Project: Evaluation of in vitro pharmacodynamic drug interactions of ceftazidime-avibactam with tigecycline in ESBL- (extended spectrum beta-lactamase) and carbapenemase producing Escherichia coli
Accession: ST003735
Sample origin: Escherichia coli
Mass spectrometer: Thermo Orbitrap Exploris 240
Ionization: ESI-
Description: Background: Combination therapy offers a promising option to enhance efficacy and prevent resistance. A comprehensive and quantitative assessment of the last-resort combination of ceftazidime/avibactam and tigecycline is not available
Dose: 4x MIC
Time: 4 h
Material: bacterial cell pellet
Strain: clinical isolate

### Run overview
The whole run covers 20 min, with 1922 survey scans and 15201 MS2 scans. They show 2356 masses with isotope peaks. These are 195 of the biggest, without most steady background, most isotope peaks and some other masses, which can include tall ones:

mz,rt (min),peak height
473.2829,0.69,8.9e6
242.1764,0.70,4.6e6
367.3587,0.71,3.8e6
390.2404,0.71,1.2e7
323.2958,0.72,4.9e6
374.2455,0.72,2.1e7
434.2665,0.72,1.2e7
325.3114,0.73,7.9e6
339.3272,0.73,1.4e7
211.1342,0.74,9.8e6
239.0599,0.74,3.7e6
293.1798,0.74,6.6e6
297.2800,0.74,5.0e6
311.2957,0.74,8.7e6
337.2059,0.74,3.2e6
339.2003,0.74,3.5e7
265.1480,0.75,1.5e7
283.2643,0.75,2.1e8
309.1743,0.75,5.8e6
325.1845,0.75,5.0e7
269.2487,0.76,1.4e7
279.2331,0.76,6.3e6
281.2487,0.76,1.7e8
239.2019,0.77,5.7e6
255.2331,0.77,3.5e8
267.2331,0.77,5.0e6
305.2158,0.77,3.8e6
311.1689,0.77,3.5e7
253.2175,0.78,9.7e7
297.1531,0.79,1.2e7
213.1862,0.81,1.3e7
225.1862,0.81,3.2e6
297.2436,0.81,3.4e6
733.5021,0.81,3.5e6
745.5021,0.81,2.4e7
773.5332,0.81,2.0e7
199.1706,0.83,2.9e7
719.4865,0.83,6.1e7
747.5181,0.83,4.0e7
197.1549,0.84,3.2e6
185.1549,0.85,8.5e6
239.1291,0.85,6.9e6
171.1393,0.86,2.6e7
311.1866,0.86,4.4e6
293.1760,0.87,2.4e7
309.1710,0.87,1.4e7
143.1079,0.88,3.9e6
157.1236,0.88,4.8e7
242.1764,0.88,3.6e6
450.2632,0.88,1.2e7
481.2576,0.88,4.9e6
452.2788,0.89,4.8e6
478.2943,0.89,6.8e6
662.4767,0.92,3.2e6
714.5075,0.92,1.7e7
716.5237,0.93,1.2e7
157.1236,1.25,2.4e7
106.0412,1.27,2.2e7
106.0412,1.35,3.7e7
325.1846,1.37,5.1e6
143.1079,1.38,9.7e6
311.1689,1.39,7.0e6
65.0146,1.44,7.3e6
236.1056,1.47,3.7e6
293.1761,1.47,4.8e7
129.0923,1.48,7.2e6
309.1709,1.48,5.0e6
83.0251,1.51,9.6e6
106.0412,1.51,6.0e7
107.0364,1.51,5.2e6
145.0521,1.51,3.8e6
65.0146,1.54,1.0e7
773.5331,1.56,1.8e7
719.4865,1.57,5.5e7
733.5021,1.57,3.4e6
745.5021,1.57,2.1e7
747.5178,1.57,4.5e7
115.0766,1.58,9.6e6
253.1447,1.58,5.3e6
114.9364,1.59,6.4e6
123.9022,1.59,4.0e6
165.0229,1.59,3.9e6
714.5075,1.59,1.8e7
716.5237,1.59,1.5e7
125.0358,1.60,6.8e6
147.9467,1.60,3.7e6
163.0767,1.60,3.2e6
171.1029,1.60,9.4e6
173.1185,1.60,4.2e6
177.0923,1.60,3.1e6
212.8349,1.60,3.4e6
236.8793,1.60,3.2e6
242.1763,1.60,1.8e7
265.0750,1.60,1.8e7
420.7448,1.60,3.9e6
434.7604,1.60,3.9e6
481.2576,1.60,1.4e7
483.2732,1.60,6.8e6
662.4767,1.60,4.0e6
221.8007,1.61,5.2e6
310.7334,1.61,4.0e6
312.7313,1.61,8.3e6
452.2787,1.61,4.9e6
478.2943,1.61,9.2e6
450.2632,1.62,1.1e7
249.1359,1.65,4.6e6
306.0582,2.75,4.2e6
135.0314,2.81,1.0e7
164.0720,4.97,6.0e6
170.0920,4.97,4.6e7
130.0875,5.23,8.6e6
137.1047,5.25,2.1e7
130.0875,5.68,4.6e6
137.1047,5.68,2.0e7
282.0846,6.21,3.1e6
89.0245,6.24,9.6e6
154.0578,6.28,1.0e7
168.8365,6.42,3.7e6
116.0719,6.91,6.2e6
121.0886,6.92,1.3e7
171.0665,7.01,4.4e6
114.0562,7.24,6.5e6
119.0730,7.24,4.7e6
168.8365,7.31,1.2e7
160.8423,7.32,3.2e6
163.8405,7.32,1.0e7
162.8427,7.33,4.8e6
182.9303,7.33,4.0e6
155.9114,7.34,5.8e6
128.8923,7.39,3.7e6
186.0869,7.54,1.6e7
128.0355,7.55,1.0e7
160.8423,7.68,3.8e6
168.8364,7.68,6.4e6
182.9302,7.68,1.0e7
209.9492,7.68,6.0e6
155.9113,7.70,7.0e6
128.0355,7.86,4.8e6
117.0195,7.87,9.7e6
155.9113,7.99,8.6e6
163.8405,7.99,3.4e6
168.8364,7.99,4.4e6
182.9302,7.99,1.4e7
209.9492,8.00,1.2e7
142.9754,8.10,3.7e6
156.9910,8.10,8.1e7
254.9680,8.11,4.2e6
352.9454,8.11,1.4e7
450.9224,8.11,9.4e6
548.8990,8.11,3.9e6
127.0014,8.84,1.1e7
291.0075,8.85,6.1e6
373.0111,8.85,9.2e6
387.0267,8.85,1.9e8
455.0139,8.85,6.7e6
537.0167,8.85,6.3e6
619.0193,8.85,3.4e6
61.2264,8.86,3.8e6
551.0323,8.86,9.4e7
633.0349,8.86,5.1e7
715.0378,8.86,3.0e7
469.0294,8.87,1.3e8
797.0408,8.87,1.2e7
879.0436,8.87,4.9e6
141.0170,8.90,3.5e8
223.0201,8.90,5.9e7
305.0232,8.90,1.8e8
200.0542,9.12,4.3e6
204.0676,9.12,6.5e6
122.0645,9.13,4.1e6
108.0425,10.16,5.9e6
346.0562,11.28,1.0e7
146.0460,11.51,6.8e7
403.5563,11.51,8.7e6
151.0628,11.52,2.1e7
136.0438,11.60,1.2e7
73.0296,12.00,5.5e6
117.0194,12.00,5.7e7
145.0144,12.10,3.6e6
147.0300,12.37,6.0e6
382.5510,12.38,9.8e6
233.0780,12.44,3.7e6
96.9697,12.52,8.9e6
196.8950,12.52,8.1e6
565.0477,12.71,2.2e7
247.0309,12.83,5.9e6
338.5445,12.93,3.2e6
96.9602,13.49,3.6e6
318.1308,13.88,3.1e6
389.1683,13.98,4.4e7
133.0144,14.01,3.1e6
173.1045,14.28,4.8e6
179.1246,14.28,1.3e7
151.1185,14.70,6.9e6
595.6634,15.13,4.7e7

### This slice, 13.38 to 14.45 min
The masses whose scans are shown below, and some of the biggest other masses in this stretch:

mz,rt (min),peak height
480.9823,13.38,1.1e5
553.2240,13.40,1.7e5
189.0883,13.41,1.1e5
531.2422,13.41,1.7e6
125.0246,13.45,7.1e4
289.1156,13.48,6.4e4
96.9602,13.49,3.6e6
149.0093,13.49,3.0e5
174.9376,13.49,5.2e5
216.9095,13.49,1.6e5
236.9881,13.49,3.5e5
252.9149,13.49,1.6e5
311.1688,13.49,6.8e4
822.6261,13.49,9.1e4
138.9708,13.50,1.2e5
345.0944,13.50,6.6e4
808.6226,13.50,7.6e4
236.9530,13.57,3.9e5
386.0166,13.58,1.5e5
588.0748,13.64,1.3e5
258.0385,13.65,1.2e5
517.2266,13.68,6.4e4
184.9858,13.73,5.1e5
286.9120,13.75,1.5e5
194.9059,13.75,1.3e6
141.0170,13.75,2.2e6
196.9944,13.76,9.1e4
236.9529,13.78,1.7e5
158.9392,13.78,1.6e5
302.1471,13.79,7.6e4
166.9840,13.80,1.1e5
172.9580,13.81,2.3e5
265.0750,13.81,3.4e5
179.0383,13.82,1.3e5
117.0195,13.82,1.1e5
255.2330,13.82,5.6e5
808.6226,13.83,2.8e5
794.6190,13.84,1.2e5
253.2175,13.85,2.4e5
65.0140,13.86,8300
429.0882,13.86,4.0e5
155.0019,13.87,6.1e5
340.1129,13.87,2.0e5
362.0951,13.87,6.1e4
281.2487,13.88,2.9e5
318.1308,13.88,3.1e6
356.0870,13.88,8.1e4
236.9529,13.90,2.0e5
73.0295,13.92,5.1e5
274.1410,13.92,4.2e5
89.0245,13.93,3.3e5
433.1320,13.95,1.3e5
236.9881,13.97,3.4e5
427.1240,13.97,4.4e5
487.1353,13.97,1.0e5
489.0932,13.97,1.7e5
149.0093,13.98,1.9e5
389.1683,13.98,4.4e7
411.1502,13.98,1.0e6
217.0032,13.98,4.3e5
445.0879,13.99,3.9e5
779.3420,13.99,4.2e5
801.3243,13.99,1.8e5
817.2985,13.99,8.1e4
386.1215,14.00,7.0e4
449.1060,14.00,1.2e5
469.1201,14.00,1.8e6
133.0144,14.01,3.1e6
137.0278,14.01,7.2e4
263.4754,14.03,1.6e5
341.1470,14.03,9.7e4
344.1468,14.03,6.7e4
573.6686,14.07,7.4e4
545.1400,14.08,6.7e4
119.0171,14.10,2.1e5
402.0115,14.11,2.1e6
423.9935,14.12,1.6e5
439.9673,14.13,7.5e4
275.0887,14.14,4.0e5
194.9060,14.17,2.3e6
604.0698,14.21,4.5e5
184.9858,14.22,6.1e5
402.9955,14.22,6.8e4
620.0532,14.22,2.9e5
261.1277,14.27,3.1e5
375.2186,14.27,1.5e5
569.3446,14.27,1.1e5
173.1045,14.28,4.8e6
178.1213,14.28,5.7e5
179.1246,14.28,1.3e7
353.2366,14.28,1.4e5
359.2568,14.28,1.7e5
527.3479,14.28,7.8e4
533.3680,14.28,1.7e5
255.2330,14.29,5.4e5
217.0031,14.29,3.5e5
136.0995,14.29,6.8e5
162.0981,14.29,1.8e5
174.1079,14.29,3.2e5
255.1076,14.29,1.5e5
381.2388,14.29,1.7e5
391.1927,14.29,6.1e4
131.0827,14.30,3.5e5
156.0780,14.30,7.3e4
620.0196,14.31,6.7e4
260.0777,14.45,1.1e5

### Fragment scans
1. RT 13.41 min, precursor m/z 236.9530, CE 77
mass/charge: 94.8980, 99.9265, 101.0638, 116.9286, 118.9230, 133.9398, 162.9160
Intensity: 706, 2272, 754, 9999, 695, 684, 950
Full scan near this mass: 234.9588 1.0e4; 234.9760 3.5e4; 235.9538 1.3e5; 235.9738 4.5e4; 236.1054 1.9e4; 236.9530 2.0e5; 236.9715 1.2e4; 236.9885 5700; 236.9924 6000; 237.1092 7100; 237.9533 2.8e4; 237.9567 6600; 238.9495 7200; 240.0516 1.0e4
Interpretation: Likely inorganic or metal-containing ion. This scan alone may not settle the call.

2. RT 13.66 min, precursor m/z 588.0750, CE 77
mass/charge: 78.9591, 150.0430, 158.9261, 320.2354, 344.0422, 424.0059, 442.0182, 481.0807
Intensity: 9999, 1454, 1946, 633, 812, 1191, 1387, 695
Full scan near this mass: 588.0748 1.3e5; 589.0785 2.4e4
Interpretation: Neutral formula C16H25N5O15P2 ([M-H]-); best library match GDP-L-fucose, SMILES CC1OC(OP(=O)(O)OP(=O)(O)OCC2OC(n3cnc4c(=O)nc(N)[nH]c43)C(O)C2O)C(O)C(O)C1O. A positional isomer or stereoisomer could give the same spectrum.
Peak assignments:
442.0182 C10H14N5O11P2-
344.0422 C8H16N3O8P2-
78.9591 O3P-

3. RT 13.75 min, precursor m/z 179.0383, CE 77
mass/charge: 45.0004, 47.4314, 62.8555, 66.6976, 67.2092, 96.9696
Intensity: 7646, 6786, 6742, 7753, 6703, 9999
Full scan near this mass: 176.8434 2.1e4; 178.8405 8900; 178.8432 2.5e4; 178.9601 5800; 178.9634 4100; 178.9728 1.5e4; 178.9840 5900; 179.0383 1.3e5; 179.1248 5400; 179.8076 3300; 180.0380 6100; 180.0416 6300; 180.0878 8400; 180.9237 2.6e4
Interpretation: Tentative composition C6H11O4S-. This scan alone may not settle the call. Some main peaks are unassigned, so the spectrum may be mixed.

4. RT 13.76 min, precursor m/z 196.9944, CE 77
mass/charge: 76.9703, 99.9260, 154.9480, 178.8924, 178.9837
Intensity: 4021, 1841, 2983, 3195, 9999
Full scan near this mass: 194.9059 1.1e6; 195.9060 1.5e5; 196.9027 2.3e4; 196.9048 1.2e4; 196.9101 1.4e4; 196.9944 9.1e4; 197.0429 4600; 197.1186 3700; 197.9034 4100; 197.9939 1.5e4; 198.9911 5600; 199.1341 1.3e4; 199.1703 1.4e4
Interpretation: Likely inorganic or metal-containing ion.

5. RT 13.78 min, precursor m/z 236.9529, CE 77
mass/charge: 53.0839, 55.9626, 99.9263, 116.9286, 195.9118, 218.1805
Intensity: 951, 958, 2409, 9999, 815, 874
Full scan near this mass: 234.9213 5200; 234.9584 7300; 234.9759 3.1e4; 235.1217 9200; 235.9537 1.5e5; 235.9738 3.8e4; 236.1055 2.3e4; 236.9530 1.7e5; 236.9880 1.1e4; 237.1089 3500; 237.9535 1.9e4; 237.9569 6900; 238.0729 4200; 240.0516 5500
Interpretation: Likely inorganic or metal-containing ion. This scan alone may not settle the call.

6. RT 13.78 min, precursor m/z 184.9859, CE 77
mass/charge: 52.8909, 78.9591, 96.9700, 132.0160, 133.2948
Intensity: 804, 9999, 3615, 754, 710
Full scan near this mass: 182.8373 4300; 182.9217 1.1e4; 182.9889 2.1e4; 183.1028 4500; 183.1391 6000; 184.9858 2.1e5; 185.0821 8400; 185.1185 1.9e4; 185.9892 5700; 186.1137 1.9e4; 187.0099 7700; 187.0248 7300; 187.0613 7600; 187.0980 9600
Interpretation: Likely formula C3H7O7P ([M-H]-, ion C3H6O7P-).
Candidates for C3H7O7P [M-H]-, with the chance of each:
3-phosphoglyceric acid, O=C(O)C(O)COP(=O)(O)O, p=48%
2-phosphoglyceric acid, O=C(O)C(CO)OP(=O)(O)O, p=25%
not listed, p=27%
Peak assignments:
96.9700 H2O4P- loss of C3H4O3
78.9591 O3P-

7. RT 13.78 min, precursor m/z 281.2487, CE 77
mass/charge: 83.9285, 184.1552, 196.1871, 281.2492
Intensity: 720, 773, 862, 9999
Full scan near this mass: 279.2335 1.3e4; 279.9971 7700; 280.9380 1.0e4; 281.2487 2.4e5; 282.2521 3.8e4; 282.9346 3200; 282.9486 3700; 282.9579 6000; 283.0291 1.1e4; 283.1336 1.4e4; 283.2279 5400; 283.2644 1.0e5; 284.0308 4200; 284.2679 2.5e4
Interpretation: Composition C18H33O2-; not identified further.

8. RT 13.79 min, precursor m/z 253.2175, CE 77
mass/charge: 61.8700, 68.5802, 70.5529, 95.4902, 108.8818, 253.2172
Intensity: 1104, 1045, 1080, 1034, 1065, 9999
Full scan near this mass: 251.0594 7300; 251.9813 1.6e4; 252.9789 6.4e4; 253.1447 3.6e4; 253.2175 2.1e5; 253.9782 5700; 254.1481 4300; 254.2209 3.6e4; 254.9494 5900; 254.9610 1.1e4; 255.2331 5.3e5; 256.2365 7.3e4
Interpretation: Tentative composition C16H29O2-. This scan alone may not settle the call.

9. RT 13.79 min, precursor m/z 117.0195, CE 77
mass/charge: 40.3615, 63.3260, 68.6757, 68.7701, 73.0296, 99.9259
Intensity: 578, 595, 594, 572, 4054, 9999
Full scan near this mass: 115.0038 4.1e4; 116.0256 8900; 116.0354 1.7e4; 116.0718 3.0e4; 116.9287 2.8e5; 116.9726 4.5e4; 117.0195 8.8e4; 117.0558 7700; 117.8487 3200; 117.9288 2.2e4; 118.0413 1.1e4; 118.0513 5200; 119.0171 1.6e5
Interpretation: Composition C4H5O4-; not identified further. The spectrum may be mixed.

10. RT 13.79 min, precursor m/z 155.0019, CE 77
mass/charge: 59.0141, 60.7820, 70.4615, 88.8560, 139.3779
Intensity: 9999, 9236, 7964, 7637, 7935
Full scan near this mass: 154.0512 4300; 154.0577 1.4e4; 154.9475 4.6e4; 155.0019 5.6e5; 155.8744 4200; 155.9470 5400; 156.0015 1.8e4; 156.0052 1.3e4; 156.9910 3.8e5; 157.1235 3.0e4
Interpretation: Composition C3H7O5S-; not identified further. This scan alone may not settle the call.

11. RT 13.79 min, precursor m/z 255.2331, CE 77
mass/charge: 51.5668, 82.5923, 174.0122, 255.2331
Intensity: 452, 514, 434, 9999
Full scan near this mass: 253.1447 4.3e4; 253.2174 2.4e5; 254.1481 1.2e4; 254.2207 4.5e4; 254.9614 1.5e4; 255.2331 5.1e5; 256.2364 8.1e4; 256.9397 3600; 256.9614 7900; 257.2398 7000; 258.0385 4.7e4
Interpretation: Composition C16H31O2-; not identified further. This scan alone may not settle the call.

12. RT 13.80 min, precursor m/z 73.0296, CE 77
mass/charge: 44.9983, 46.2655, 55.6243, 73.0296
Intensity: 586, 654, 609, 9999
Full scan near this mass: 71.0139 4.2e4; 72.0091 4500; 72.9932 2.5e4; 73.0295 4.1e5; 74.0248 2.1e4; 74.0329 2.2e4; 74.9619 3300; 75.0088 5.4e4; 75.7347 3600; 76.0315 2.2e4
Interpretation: Tentative composition C3H5O2-. This scan alone may not settle the call.

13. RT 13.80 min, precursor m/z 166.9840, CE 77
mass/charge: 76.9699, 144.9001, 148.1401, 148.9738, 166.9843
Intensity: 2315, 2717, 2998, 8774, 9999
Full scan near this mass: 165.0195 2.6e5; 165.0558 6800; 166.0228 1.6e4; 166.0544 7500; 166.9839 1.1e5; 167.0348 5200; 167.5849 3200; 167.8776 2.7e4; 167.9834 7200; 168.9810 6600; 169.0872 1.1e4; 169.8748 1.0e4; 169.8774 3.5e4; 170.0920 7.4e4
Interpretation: Likely inorganic or metal-containing ion.

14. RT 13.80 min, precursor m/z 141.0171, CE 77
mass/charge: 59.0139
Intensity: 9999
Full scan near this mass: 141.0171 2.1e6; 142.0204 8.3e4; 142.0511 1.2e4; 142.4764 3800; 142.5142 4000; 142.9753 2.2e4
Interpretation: Tentative composition C4H6NaO4-. This ion alone may not settle the call.
Peak assignments:
59.0139 C2H3O2- loss of C2H3NaO2

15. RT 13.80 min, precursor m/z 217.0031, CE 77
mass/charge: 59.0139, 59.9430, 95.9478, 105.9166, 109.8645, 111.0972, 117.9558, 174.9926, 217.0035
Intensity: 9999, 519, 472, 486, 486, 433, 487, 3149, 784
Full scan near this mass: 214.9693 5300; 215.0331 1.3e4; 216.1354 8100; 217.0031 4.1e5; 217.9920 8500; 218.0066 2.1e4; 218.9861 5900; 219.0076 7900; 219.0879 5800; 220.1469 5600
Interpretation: Precursor loses C2H2O to 174.9926. No confident formula. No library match.

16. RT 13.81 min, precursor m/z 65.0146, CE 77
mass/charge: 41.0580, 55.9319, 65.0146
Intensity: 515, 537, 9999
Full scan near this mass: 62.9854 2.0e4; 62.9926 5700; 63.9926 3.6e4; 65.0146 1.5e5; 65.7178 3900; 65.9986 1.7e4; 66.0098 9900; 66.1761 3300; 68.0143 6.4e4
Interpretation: Composition C3HN2-; not identified further. This scan alone may not settle the call.

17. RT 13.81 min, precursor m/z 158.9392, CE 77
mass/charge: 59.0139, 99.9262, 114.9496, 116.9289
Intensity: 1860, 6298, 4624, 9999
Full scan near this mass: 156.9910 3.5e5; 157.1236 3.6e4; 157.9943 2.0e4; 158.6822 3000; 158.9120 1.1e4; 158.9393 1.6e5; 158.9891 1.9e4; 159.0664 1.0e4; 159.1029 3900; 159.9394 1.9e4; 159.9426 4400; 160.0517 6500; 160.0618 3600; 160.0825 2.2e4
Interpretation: Likely inorganic or metal-containing ion.

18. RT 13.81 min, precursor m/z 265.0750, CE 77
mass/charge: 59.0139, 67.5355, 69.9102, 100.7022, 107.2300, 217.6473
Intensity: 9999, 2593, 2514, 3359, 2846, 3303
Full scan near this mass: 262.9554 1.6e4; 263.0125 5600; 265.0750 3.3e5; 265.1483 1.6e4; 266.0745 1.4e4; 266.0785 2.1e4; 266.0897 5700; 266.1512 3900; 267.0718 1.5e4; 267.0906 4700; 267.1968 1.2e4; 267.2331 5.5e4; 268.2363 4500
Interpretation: Composition C10H17O6S-; not identified further. This scan alone may not settle the call. Some main peaks are unassigned, so the spectrum may be mixed.

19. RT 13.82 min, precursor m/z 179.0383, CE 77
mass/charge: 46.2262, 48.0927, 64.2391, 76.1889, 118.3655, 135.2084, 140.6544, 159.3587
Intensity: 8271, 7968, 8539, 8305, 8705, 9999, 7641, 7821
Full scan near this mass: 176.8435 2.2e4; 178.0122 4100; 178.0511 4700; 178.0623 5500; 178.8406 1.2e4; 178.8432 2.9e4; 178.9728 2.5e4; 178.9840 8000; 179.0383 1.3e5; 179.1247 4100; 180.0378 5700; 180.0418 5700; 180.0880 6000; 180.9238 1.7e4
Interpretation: Tentative composition C6H11O4S-. This scan alone may not settle the call. Some main peaks are unassigned, so the spectrum may be mixed.

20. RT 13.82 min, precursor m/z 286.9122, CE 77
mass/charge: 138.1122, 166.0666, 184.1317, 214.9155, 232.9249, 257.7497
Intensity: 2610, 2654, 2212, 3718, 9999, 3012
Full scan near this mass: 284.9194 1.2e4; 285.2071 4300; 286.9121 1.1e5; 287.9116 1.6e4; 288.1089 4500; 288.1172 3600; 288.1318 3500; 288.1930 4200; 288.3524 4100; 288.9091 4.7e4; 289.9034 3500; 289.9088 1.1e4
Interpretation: Likely inorganic or metal-containing ion.

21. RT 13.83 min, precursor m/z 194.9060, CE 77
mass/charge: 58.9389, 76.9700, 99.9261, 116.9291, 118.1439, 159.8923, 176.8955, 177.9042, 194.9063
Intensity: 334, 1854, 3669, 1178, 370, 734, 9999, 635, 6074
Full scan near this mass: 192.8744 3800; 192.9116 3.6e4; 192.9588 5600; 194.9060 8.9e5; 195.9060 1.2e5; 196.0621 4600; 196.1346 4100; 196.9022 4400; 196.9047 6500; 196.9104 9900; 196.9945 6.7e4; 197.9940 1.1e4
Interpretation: Likely inorganic or metal-containing ion.

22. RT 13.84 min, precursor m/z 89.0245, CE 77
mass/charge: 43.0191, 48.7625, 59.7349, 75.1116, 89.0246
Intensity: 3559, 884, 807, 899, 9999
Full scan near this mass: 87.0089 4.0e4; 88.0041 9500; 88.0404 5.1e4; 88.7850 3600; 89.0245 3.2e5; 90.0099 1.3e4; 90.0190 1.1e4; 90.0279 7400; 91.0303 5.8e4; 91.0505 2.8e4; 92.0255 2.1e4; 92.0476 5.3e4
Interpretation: Composition C3H5O3-; not identified further. This scan alone may not settle the call.
Peak assignments:
89.0246 precursor
43.0191 C2H3O- loss of CH2O2

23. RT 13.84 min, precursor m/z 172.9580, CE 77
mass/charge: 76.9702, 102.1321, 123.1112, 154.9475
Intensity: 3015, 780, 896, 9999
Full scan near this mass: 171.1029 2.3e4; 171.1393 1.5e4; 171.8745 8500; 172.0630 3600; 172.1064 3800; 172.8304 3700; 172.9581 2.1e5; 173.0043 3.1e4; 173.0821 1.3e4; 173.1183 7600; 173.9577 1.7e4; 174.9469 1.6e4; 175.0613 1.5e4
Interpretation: Likely inorganic or metal-containing ion.

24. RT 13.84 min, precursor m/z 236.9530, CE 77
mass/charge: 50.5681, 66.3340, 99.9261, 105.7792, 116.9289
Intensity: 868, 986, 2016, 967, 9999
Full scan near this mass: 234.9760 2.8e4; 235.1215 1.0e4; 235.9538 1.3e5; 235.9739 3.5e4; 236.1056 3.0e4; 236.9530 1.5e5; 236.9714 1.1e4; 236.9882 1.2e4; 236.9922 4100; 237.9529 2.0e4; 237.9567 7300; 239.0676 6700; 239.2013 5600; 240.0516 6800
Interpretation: Likely inorganic or metal-containing ion. This scan alone may not settle the call.

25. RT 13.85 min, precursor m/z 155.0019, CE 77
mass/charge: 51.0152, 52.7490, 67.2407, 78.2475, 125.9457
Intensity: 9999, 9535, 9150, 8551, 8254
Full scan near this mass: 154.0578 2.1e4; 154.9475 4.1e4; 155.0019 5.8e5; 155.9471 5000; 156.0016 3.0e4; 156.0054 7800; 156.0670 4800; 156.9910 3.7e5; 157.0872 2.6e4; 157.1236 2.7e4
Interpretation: Tentative composition C3H7O5S-. This scan alone may not settle the call. Some main peaks are unassigned, so the spectrum may be mixed.

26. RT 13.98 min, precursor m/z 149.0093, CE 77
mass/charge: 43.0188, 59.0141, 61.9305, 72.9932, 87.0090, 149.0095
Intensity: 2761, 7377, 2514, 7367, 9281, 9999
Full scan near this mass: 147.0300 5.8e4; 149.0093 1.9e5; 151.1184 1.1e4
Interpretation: Composition C4H5O6-; not identified further. Class: Organooxygen compounds.
Peak assignments:
149.0095 precursor
87.0090 C3H3O3- loss of CH2O3
72.9932 C2HO3- loss of C2H4O3
59.0141 C2H3O2- loss of C2H2O4
43.0188 C2H3O-

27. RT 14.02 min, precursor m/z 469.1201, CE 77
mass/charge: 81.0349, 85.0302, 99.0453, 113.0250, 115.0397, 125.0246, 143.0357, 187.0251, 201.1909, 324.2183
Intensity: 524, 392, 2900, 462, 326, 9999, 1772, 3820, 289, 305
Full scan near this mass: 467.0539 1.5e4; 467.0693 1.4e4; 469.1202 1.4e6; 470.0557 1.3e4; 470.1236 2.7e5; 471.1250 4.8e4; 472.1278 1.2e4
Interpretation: Tentative composition C17H25O15-. Class: Organooxygen compounds.
Peak assignments:
187.0251 C7H7O6-
143.0357 C6H7O4-
125.0246 C6H5O3-
113.0250 C5H5O3-
99.0453 C5H7O2-
81.0349 C5H5O-

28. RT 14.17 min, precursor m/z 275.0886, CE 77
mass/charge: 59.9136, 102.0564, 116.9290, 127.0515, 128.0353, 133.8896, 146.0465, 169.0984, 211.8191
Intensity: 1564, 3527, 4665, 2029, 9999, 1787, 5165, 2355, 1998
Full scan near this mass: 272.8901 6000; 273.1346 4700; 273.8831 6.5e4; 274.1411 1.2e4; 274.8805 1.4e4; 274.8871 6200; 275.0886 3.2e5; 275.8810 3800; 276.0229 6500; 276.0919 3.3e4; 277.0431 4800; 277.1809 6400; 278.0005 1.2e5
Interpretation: Composition C10H15N2O7-; not identified further.
Peak assignments:
169.0984 C8H13N2O2-
146.0465 C5H8NO4-
128.0353 C5H6NO3-
127.0515 C5H7N2O2-
102.0564 C4H8NO2-

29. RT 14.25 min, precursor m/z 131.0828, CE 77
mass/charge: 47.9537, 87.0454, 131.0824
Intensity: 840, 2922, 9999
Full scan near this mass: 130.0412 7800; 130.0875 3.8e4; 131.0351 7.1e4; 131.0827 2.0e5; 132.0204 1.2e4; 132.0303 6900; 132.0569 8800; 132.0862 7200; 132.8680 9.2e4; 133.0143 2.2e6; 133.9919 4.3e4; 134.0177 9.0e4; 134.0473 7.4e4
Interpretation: Likely formula C5H12N2O2 ([M-H]-, ion C5H11N2O2-). This scan alone may not settle the call.
Peak assignments:
131.0824 precursor
87.0454 C4H7O2- loss of CH4N2

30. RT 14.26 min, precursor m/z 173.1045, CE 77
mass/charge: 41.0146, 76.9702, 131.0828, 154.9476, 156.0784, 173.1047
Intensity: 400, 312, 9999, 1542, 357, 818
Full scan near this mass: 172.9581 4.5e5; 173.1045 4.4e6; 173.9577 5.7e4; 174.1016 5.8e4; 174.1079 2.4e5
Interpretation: Composition C6H13N4O2-; not identified further.
Peak assignments:
173.1047 precursor
131.0828 C5H11N2O2- loss of CH2N2

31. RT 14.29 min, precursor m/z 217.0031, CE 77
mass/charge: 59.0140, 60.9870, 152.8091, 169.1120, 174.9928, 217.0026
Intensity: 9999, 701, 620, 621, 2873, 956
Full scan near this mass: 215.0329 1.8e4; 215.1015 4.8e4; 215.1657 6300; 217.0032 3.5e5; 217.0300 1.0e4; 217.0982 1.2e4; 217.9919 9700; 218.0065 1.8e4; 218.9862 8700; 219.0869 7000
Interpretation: Precursor loses C2H2O to 174.9928. Tentative formulas, best first: C4H11O6P2- 0.16. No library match.

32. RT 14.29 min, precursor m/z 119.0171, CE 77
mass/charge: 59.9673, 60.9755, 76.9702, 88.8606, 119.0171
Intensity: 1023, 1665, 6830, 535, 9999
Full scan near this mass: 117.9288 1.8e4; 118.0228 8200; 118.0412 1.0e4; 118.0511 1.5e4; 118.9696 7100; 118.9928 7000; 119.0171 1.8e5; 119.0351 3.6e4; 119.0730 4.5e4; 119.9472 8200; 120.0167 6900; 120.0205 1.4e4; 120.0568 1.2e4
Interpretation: Tentative composition C4H7O2S-.
Peak assignments:
119.0171 precursor
76.9702 CHO2S- loss of C3H6
60.9755 CHOS- loss of C3H6O

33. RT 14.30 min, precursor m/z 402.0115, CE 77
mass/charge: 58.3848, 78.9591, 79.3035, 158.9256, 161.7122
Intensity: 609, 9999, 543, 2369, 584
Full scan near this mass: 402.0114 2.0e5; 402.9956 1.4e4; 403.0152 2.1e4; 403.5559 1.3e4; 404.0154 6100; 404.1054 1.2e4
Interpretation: Best structure, with high confidence: Cytidine 5'-diphosphate, N=c1ccn(C2OC(COP(=O)(O)OP(=O)(O)O)C(O)C2O)c(O)n1 (C9H15N3O11P2, [M-H]-).
Candidates for C9H15N3O11P2 [M-H]-, with the chance of each:
Cytidine 5'-diphosphate, N=c1ccn(C2OC(COP(=O)(O)OP(=O)(O)O)C(O)C2O)c(O)n1, p=90%
not listed, p=10%
Peak assignments:
78.9591 O3P- metaphosphate

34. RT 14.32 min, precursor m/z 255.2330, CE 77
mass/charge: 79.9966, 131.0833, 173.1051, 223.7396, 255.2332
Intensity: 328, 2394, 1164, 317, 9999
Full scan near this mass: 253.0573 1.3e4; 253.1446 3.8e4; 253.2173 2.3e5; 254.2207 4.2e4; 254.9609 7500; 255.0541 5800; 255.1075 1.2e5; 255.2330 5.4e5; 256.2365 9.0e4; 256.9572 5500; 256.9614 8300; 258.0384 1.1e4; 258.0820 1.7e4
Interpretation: Composition C16H31O2-; not identified further.

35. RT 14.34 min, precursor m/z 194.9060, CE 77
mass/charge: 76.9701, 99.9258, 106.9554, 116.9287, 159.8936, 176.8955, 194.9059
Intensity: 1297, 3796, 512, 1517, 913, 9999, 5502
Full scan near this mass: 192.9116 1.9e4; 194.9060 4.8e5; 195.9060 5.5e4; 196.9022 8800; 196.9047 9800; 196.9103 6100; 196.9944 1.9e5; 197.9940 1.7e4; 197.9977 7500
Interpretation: Likely inorganic or metal-containing ion.

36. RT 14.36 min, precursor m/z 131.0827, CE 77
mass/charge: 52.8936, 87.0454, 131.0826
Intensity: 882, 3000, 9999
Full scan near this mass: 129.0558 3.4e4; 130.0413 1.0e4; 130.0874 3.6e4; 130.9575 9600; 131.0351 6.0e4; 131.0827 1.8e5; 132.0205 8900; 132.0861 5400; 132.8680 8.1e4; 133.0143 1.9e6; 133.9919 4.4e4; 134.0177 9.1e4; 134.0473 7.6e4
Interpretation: Elutes with scan 30, whose fragments include this mass, so it may be a piece formed before the scan. From this scan alone: Likely formula C5H12N2O2 ([M-H]-, ion C5H11N2O2-). This scan alone may not settle the call.
Peak assignments:
131.0826 precursor
87.0454 C4H7O2- loss of CH4N2

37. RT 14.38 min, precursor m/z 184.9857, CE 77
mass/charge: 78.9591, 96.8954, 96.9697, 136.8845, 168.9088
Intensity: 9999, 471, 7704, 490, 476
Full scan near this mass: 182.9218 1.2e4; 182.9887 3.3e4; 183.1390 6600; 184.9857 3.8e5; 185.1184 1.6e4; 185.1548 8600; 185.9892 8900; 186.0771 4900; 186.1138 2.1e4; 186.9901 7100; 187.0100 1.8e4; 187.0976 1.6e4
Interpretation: Tentatively 2-phosphoglyceric acid, O=C(O)C(CO)OP(=O)(O)O or a related isomer (C3H7O7P, [M-H]-).
Peak assignments:
96.9697 H2O4P- loss of C3H4O3
78.9591 O3P-

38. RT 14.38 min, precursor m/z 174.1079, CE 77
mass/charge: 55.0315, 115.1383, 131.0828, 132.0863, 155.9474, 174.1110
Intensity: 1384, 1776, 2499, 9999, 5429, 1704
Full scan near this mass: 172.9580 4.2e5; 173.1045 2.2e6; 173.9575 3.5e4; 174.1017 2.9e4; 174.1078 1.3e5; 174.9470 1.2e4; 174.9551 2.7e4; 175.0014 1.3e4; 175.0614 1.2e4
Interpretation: Composition C6H13N4O2-; not identified further. The selected precursor is its M+1 isotope peak.

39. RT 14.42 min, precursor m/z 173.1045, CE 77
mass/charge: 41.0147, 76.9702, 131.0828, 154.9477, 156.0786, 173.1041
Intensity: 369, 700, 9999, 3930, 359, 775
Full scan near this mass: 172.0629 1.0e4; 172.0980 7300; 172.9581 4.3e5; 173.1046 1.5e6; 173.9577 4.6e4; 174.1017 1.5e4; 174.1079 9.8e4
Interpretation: Likely Arginine, NC(N)=NCCCC(N)C(=O)O (C6H14N4O2, [M-H]-).
Candidates for C6H14N4O2 [M-H]-, with the chance of each:
Arginine, NC(N)=NCCCC(N)C(=O)O, p=88%
not listed, p=12%
Peak assignments:
173.1041 precursor
131.0828 C5H11N2O2- loss of CH2N2

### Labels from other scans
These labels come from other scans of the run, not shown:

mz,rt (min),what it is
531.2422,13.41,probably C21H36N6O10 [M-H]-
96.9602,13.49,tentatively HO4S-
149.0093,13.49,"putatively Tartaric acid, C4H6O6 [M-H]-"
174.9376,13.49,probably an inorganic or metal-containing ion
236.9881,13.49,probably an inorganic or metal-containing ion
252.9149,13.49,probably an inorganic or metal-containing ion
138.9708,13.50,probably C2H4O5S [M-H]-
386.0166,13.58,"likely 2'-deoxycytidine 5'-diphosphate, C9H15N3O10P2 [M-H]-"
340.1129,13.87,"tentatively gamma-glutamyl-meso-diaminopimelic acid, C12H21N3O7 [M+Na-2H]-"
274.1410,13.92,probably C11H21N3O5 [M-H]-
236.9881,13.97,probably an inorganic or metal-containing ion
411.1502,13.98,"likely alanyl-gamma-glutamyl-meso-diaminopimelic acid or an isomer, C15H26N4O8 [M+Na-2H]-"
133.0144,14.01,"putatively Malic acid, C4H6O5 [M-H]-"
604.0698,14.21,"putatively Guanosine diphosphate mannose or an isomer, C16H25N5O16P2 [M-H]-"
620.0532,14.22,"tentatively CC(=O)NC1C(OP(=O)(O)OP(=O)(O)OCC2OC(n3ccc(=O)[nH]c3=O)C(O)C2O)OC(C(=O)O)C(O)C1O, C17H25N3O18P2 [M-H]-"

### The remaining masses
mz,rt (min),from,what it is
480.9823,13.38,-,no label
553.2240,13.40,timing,probably [M+Na-2H]- of the molecule that gives 531.2422 (C21H36N6O10)
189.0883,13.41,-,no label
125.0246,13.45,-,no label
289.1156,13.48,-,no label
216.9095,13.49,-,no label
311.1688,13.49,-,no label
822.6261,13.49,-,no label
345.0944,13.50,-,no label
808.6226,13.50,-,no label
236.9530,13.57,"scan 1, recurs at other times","probably an inorganic or metal-containing ion (perhaps background, or a peak's tail)"
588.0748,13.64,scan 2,"putatively GDP-L-fucose or an isomer, C16H25N5O15P2 [M-H]-"
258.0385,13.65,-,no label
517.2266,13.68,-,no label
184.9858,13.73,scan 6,probably C3H7O7P [M-H]-
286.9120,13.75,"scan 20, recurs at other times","probably an inorganic or metal-containing ion (perhaps background, or a peak's tail)"
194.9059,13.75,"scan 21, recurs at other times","probably an inorganic or metal-containing ion (perhaps background, or a peak's tail)"
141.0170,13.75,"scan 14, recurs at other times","tentatively C4H6NaO4- (perhaps background, or a peak's tail)"
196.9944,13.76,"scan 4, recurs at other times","probably an inorganic or metal-containing ion (perhaps background, or a peak's tail)"
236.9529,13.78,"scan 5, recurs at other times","probably an inorganic or metal-containing ion (perhaps background, or a peak's tail)"
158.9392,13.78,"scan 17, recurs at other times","probably an inorganic or metal-containing ion (perhaps background, or a peak's tail)"
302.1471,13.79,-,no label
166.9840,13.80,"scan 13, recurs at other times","probably an inorganic or metal-containing ion (perhaps background, or a peak's tail)"
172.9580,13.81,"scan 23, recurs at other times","probably an inorganic or metal-containing ion (perhaps background, or a peak's tail)"
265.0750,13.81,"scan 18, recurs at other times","probably C10H17O6S- (the spectrum may be mixed) (perhaps background, or a peak's tail)"
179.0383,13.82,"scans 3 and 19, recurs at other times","tentatively C6H11O4S- (the spectrum may be mixed) (perhaps background, or a peak's tail)"
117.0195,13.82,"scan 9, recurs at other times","probably C4H5O4- (the spectrum may be mixed) (perhaps background, or a peak's tail)"
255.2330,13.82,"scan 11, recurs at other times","probably C16H31O2- (perhaps background, or a peak's tail)"
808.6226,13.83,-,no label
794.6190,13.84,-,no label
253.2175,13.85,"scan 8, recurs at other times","tentatively C16H29O2- (perhaps background, or a peak's tail)"
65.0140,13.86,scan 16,probably C3HN2-
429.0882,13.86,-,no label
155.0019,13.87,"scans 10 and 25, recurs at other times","probably C3H7O5S- (perhaps background, or a peak's tail)"
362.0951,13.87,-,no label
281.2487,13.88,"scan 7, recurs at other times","probably C18H33O2- (perhaps background, or a peak's tail)"
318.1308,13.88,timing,probably [M-H]- of the molecule that gives 340.1129 (tentatively gamma-glutamyl-meso-diaminopimelic acid)
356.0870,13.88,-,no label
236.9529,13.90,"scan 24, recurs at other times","probably an inorganic or metal-containing ion (perhaps background, or a peak's tail)"
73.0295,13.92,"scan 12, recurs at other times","tentatively C3H5O2- (perhaps background, or a peak's tail)"
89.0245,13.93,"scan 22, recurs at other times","probably C3H5O3- (perhaps background, or a peak's tail)"
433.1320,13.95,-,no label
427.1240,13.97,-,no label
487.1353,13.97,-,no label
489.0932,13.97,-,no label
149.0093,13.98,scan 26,C4H5O6-
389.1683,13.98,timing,probably [M-H]- of the molecule that gives 411.1502 (C15H26N4O8)
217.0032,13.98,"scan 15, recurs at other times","no label (perhaps background, or a peak's tail)"
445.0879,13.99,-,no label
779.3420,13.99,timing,probably [2M-H]- of the molecule that gives 411.1502 (C15H26N4O8)
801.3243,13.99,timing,probably [2M+Na-2H]- of the molecule that gives 411.1502 (C15H26N4O8)
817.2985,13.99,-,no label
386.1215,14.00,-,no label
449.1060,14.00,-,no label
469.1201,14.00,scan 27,tentatively C17H25O15-
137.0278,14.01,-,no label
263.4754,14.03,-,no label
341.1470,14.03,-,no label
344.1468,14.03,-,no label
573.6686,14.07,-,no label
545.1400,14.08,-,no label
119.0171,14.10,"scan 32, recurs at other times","tentatively C4H7O2S- (perhaps background, or a peak's tail)"
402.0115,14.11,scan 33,"Cytidine 5'-diphosphate, C9H15N3O11P2 [M-H]-"
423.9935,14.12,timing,probably [M+Na-2H]- of the molecule that gives 402.0115 (Cytidine 5'-diphosphate)
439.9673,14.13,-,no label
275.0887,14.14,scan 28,C10H15N2O7-
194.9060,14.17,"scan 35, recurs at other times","probably an inorganic or metal-containing ion (perhaps background, or a peak's tail)"
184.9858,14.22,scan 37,"tentatively 2-phosphoglyceric acid or an isomer, C3H7O7P [M-H]-"
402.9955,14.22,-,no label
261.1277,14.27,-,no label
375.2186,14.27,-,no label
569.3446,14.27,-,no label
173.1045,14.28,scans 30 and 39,"likely Arginine, C6H14N4O2 [M-H]-"
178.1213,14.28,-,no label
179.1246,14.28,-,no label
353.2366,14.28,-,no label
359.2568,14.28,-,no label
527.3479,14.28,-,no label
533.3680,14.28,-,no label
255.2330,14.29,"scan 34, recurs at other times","probably C16H31O2- (perhaps background, or a peak's tail)"
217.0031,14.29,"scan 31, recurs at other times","no label (perhaps background, or a peak's tail)"
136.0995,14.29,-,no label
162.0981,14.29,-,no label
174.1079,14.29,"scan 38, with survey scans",probably an isotope peak of 173.1045
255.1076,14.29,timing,probably [M-H+CH3COONa]- of the molecule that gives 173.1045 (likely Arginine)
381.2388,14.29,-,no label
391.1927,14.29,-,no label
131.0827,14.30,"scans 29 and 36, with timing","C5H11N2O2-, probably an in-source fragment of the molecule that gives 173.1045 (likely Arginine)"
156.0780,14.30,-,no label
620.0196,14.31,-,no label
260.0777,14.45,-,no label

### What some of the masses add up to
- At 13.41 min, 2 masses probably come from one molecule, C21H36N6O10: 531.2422 [M-H]- and 553.2240 [M+Na-2H]-.
- At 13.87 min, 2 masses probably come from one molecule, tentatively gamma-glutamyl-meso-diaminopimelic acid (C12H21N3O7): 340.1129 [M+Na-2H]- and 318.1308 [M-H]-.
- At 13.98 min, 4 masses probably come from one molecule, likely alanyl-gamma-glutamyl-meso-diaminopimelic acid or an isomer (C15H26N4O8): 411.1502 [M+Na-2H]-, 389.1683 [M-H]-, 779.3420 [2M-H]- and 801.3243 [2M+Na-2H]-.
- At 14.11 min, 2 masses probably come from one molecule, Cytidine 5'-diphosphate (C9H15N3O11P2): 402.0115 [M-H]- and 423.9935 [M+Na-2H]-.
- At 14.28 min, 3 masses probably come from one molecule, likely Arginine (C6H14N4O2): 173.1045 [M-H]-, 255.1076 [M-H+CH3COONa]- and 131.0827 fragment.